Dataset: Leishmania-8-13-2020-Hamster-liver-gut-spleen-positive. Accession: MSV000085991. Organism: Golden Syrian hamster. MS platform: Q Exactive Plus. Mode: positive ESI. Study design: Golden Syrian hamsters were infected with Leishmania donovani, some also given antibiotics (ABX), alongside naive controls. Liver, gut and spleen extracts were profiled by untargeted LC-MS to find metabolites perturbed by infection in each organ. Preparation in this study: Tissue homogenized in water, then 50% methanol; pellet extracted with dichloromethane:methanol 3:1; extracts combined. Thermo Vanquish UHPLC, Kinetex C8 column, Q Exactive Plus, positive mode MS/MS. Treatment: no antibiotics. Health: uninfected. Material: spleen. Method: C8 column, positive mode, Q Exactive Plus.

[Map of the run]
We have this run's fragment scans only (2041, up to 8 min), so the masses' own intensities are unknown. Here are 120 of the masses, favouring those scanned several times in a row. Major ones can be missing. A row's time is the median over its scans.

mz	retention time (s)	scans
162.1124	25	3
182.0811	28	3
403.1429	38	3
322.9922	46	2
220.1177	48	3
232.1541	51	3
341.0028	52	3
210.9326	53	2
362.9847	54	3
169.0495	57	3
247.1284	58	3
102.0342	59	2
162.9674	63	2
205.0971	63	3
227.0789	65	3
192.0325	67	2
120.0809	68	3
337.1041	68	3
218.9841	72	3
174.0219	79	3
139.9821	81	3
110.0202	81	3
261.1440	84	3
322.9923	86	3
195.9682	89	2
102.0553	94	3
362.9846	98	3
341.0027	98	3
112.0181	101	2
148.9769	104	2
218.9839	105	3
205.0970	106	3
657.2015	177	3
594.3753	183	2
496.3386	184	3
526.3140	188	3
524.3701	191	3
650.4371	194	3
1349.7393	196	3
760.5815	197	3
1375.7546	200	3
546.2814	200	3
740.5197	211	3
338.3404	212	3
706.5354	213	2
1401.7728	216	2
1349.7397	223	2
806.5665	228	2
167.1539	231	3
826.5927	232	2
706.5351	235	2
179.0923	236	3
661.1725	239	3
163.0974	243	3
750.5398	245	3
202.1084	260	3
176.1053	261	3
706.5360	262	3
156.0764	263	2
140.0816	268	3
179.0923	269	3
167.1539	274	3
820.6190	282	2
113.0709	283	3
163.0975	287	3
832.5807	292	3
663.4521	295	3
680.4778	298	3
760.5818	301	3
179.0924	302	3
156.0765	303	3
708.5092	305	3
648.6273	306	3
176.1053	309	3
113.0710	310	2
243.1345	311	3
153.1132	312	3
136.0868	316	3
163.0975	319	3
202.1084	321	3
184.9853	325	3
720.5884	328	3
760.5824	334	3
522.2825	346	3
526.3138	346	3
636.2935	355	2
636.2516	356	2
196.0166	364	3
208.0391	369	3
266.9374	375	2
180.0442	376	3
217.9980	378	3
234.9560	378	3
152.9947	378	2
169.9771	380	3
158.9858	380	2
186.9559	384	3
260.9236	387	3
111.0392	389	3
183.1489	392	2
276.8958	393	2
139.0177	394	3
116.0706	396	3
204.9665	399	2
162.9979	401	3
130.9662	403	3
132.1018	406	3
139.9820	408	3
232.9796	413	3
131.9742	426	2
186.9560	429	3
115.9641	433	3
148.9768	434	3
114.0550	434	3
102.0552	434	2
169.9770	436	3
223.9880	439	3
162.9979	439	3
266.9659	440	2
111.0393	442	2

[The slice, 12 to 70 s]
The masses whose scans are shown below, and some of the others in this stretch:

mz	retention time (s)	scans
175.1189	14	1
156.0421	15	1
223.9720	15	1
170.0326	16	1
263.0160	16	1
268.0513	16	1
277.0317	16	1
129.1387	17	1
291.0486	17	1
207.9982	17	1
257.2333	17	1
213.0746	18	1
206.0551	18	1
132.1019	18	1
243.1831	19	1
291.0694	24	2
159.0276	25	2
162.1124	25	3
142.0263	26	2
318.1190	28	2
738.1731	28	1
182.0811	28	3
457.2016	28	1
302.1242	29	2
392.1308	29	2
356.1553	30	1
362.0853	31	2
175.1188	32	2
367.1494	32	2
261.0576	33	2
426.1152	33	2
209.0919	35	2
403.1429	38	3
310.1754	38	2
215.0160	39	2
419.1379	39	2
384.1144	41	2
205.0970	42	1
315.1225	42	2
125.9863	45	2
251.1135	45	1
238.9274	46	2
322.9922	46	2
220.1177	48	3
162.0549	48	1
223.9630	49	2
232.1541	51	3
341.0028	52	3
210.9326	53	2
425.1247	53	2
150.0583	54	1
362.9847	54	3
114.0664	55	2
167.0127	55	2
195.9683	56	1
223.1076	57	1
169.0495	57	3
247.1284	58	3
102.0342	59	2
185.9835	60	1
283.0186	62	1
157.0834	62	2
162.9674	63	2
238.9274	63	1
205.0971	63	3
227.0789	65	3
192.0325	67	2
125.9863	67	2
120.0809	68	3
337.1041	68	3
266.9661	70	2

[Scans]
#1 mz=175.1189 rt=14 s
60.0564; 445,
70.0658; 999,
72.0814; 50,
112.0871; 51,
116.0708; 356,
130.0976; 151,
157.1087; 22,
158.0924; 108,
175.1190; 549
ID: C6H14N4O2, seen as [M+H]+. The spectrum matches Arginine, N=C(N)NCCCC(N)C(=O)O (MSI level 2).
Peak assignments: 70.0658 C4H8N+; 72.0814 C4H10N+; 112.0871 C5H10N3+ (loss of CH5NO2); 116.0708 C5H10NO2+ from *CCCC(N)C(=O)O; 130.0976 C5H12N3O+ (loss of CH3NO); 158.0924 C6H12N3O2+ (loss of NH3); 175.1190 C6H15N4O2+ precursor

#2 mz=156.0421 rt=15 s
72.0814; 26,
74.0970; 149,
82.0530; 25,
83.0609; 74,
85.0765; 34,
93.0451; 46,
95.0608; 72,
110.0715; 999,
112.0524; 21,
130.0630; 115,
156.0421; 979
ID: No confident formula. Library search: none.

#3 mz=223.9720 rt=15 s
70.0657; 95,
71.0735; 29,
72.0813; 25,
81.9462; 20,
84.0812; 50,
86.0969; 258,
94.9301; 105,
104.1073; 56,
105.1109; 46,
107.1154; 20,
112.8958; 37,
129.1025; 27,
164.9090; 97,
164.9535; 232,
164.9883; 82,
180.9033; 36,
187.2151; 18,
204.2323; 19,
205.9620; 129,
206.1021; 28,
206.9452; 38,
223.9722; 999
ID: Precursor loses H2O to 205.9620, C5H7NO3 to 94.9301. No confident formula. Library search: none.

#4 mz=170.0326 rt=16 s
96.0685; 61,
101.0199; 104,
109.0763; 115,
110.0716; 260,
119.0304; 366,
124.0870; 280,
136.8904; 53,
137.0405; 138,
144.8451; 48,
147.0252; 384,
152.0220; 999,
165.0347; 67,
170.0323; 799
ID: Precursor loses H2O to 152.0220. No confident formula. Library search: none.

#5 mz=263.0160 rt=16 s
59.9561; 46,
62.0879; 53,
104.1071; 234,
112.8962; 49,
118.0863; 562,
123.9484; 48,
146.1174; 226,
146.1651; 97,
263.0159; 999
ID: Likely inorganic or metal-containing ion. A better scan would help confirm this. Confidence 0.78.

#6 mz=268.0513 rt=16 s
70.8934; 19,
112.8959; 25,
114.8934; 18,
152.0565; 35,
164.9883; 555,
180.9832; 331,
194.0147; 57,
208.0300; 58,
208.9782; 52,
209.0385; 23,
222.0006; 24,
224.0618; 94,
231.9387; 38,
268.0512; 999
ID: Likely Ergothioneine, C[N+](C)(C)C(Cc1cnc([S-])[nH]1)C(=O)O (C9H15N3O2S, [M+K]+). This ion alone may not settle the call. Confidence 0.70.
Peak assignments: 164.9883 C5H6KN2S+; 180.9832 C5H6KN2OS+ (loss of C4H9NO); 194.0147 C6H9KN3S+ (loss of C3H6O2); 208.0300 C7H11KN3S+ (loss of C2H4O2); 208.9782 C6H6KN2O2S+ from *C(Cc1cnc([S-])[nH]1)C(=O)O; 224.0618 C8H15KN3S+ (loss of CO2); 268.0512 C9H15KN3O2S+ precursor

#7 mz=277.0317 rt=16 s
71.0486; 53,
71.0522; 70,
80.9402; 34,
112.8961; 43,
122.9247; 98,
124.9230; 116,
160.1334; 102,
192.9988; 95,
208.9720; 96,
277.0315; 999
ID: Likely inorganic or metal-containing ion. A better scan would help confirm this. Confidence 0.78.

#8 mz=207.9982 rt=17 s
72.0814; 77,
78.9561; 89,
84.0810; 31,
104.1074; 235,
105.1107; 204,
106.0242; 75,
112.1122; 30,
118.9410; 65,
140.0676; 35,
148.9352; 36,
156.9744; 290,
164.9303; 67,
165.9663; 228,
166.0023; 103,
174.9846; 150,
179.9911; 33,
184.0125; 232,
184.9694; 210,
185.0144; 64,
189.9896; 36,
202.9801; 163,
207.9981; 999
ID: Precursor loses H2O to 189.9896, C5H7NO3 to 78.9561. No confident formula. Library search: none.

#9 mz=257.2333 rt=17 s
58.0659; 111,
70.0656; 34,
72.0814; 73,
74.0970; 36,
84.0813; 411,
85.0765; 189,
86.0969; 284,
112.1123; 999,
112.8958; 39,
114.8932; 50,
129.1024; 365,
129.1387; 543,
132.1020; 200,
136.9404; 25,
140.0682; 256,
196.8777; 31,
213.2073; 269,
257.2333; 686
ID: Candidate ion formulas, none certain: C13H29N4O+ 0.77. The first would be C13H28N4O as [M+H]+. Under C13H29N4O+: fragment formulas: 213.2073 C11H25N4+, 129.1387 C7H17N2+, 129.1024 C6H13N2O+, 112.1123 C7H14N+, 86.0969 C5H12N+, 85.0765 C4H9N2+, 84.0813 C5H10N+, 72.0814 C4H10N+, 58.0659 C3H8N+. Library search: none.

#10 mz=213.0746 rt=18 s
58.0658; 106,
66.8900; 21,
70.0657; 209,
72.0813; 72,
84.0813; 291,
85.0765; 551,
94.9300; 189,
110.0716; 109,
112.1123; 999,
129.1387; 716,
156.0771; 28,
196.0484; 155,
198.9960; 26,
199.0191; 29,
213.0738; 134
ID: Elutes with scan 1, and the two masses fit one molecule, C6H14N4O2, as [M+H]+ there and [M+K]+ here. That would make the ion C6H14KN4O2+.

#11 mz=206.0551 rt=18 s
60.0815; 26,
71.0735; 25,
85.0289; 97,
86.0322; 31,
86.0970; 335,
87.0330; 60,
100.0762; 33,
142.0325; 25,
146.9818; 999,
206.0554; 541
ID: [M+Na]+ of C5H14NO4P; best candidate, uncertain: Phosphocholine, C[N+](C)(C)CCOP(=O)([O-])O. Confidence 0.69.
Ranked candidates for C5H14NO4P [M+Na]+: 69% Phosphocholine, C[N+](C)(C)CCOP(=O)([O-])O; 31% none of these
Peak assignments: 86.0970 C5H12N+; 146.9818 C2H5NaO4P+ (loss of C3H9N); 206.0554 C5H14NNaO4P+ precursor

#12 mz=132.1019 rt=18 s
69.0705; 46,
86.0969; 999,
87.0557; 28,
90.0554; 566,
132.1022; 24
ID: [M+H]+ of C6H13NO2; a weak lead is Leucine, CC(C)CC(N)C(=O)O or something close to it. Confidence 0.55.
Peak assignments: 69.0705 C5H9+ (loss of CH5NO2); 86.0969 C5H12N+ (loss of CH2O2); 90.0554 C3H8NO2+ (loss of C3H6); 132.1022 C6H14NO2+ precursor

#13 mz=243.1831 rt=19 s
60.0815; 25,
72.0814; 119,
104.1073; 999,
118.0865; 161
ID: By mass alone: 118.0865 C5H12NO2+, 104.1073 C5H14NO+, 72.0814 C4H10N+. Often a marker: 104.1073 (choline); isomers are possible. No confident formula. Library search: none.

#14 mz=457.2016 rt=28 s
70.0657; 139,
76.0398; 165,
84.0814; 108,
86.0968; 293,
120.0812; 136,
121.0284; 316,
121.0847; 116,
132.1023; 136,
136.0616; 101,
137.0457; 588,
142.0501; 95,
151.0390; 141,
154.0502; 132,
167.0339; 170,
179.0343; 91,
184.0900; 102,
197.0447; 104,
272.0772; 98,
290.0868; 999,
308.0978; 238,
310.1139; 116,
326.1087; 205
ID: By mass alone: 142.0501 C6H8NO3+, 120.0812 C8H10N+, 86.0968 C5H12N+, 84.0814 C5H10N+, 76.0398 C2H6NO2+, 70.0657 C4H8N+. Often a marker: 86.0968 (leucine or isoleucine immonium); isomers are possible. No confident formula. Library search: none.

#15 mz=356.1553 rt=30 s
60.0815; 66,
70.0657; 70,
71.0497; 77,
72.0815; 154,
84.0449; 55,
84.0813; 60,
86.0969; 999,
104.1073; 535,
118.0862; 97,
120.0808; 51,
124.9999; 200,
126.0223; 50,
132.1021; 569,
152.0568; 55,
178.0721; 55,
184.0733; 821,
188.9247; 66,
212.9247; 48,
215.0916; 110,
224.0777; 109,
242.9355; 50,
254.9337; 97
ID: By mass alone: 120.0808 C8H10N+, 118.0862 C5H12NO2+, 104.1073 C5H14NO+, 86.0969 C5H12N+, 84.0813 C5H10N+, 84.0449 C4H6NO+, 72.0815 C4H10N+, 71.0497 C4H7O+, 70.0657 C4H8N+, 60.0815 C3H10N+. Often a marker: 104.1073 (choline); isomers are possible. No confident formula. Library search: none.

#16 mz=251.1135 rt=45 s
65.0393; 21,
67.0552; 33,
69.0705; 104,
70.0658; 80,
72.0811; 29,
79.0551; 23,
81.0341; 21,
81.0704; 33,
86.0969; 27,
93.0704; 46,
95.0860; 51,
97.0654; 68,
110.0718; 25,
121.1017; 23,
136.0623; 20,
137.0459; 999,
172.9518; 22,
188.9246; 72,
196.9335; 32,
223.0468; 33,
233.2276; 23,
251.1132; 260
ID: Likely formula C11H14N4O3 ([M+H]+, ion C11H15N4O3+). Confidence 0.73.
Peak assignments: 69.0705 C5H9+; 70.0658 C4H8N+; 93.0704 C7H9+; 95.0860 C7H11+; 97.0654 C6H9O+; 137.0459 C5H5N4O+; 251.1132 C11H15N4O3+ precursor

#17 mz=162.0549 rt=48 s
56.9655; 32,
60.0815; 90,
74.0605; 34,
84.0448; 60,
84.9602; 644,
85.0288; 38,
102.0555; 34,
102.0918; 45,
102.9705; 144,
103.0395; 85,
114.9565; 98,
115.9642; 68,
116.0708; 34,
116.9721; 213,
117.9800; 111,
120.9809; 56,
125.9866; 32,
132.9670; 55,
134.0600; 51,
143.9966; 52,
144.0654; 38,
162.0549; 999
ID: Best ion formula, uncertain: C9H8NO2+. Possibly formed in the source.

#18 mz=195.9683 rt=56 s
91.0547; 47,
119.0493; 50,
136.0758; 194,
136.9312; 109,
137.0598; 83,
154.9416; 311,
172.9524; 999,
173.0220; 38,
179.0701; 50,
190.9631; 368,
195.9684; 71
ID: Likely inorganic or metal-containing ion. Confidence 0.80.

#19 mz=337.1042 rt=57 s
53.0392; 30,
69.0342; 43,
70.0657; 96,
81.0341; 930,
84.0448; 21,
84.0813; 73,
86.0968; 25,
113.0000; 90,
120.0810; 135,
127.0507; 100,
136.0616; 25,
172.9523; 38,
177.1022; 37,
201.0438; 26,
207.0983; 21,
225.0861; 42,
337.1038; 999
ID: By mass alone: 120.0810 C8H10N+, 84.0813 C5H10N+, 81.0341 C5H5O+, 70.0657 C4H8N+. No confident formula. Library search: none.

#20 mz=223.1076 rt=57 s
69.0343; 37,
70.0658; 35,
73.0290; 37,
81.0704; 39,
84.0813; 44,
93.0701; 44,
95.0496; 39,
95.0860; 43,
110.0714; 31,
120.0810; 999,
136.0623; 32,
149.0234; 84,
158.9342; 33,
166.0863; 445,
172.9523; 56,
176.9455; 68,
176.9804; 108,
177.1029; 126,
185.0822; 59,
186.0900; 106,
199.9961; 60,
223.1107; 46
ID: [M+H]+ of C11H14N2O3; probably Glycyl-phenylalanine, NCC(=O)NC(Cc1ccccc1)C(=O)O or a near isomer. Confidence 0.82.
Peak assignments: 84.0813 C5H10N+; 93.0701 C7H9+; 95.0860 C7H11+; 120.0810 C8H10N+; 149.0234 C8H5O3+ (loss of C3H10N2); 166.0863 C9H12NO2+ (loss of C2H3NO); 177.1029 C10H13N2O+ (loss of CH2O2); 223.1107 C11H15N2O3+ precursor

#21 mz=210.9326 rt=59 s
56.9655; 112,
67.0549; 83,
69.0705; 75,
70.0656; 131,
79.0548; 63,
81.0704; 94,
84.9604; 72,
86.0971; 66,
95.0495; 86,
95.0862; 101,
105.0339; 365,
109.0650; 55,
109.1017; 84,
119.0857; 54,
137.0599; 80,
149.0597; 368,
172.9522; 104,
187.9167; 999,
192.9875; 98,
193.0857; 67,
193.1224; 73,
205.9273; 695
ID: No confident formula. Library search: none.

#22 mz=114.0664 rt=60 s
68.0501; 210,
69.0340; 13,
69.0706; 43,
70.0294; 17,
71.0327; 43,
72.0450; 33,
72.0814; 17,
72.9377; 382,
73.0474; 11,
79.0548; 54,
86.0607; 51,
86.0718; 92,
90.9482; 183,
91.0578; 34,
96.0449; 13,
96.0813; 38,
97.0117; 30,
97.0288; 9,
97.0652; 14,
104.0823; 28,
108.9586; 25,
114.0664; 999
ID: Best ion formula, uncertain: C4H8N3O+.

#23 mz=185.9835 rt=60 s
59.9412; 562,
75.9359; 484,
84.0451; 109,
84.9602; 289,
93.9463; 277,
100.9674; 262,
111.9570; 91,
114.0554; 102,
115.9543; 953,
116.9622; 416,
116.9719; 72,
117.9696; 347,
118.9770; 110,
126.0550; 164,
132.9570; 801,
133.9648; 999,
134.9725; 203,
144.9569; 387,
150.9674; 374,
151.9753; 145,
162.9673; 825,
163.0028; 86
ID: Likely inorganic or metal-containing ion. Confidence 0.80.

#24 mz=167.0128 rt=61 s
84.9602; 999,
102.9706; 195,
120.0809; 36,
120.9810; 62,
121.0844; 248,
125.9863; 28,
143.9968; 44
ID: Likely inorganic or metal-containing ion. A better scan would help confirm this. Confidence 0.74.

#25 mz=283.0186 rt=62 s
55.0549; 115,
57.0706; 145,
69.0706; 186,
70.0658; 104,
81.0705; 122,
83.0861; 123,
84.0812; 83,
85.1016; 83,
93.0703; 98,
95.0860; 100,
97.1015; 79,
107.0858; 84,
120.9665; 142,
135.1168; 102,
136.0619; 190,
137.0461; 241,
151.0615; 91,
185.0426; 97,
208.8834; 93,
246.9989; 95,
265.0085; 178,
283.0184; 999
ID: Precursor loses H2O to 265.0085, 2 H2O to 246.9989, H3PO4 to 185.0426, C6H10O5 to 120.9665. By mass alone: 81.0705 C6H9+, 70.0658 C4H8N+, 69.0706 C5H9+, 57.0706 C4H9+, 55.0549 C4H7+. Often a marker: 70.0658 (proline immonium); isomers are possible. No confident formula. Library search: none.

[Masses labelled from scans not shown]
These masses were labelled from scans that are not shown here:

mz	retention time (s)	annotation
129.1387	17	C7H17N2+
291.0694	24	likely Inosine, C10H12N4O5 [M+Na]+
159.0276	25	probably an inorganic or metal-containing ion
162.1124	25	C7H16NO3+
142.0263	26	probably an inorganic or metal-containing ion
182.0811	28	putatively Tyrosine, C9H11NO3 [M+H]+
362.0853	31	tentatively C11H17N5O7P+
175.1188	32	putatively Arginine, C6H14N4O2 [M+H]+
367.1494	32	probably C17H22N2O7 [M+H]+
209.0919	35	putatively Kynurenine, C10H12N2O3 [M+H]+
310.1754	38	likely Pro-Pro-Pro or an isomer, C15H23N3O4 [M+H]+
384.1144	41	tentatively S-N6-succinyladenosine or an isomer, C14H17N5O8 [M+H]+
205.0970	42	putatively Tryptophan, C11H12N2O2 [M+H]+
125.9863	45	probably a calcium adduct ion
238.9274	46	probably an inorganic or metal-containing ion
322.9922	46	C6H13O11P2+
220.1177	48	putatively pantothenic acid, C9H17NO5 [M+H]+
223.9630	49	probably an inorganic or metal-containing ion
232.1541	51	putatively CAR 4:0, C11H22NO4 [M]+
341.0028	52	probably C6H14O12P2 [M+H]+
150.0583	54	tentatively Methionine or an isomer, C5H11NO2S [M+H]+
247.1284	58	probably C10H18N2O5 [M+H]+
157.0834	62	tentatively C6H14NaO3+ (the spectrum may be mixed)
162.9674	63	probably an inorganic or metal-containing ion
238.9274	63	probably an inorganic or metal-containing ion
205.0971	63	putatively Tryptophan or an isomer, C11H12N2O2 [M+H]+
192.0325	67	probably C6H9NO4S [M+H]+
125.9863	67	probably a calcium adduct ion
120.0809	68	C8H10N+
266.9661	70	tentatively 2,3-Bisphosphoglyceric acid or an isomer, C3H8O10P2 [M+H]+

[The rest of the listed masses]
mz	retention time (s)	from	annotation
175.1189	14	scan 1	putatively Arginine, C6H14N4O2 [M+H]+
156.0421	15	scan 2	unknown
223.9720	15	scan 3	unknown
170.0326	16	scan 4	unknown
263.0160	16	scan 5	probably an inorganic or metal-containing ion
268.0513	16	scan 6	likely Ergothioneine, C9H15N3O2S [M+K]+
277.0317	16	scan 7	probably an inorganic or metal-containing ion
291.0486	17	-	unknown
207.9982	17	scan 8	unknown
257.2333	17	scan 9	unknown
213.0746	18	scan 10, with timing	probably [M+K]+ of the molecule that gives 175.1189 (putatively Arginine)
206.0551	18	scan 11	tentatively Phosphocholine, C5H14NO4P [M+Na]+
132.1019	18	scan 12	tentatively Leucine or an isomer, C6H13NO2 [M+H]+
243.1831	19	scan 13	unknown
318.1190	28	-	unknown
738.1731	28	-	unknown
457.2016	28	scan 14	unknown
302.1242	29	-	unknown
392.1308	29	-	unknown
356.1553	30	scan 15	unknown
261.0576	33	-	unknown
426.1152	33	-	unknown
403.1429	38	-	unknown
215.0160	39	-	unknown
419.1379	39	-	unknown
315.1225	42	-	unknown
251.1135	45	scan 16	probably C11H14N4O3 [M+H]+
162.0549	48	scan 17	tentatively C9H8NO2+
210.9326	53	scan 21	unknown
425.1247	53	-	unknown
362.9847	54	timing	probably [M+Na]+ of the molecule that gives 341.0028 (C6H14O12P2)
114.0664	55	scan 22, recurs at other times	tentatively C4H8N3O+ (perhaps background, or a peak's tail)
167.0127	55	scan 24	probably an inorganic or metal-containing ion
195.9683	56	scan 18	probably an inorganic or metal-containing ion
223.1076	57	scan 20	likely Glycyl-phenylalanine or an isomer, C11H14N2O3 [M+H]+
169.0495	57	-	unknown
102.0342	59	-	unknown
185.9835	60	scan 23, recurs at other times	probably an inorganic or metal-containing ion (perhaps background, or a peak's tail)
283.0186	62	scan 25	unknown
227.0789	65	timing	probably [M+Na]+ of the molecule that gives 205.0971 (putatively Tryptophan or an isomer)
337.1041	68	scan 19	unknown

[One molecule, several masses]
- At 14 s, 2 masses probably come from one molecule, putatively Arginine (C6H14N4O2): 175.1189 [M+H]+ and 213.0746 [M+K]+.
- At 52 s, 2 masses probably come from one molecule, C6H14O12P2: 341.0028 [M+H]+ and 362.9847 [M+Na]+.
- At 63 s, 2 masses probably come from one molecule, putatively Tryptophan or an isomer (C11H12N2O2): 205.0971 [M+H]+ and 227.0789 [M+Na]+.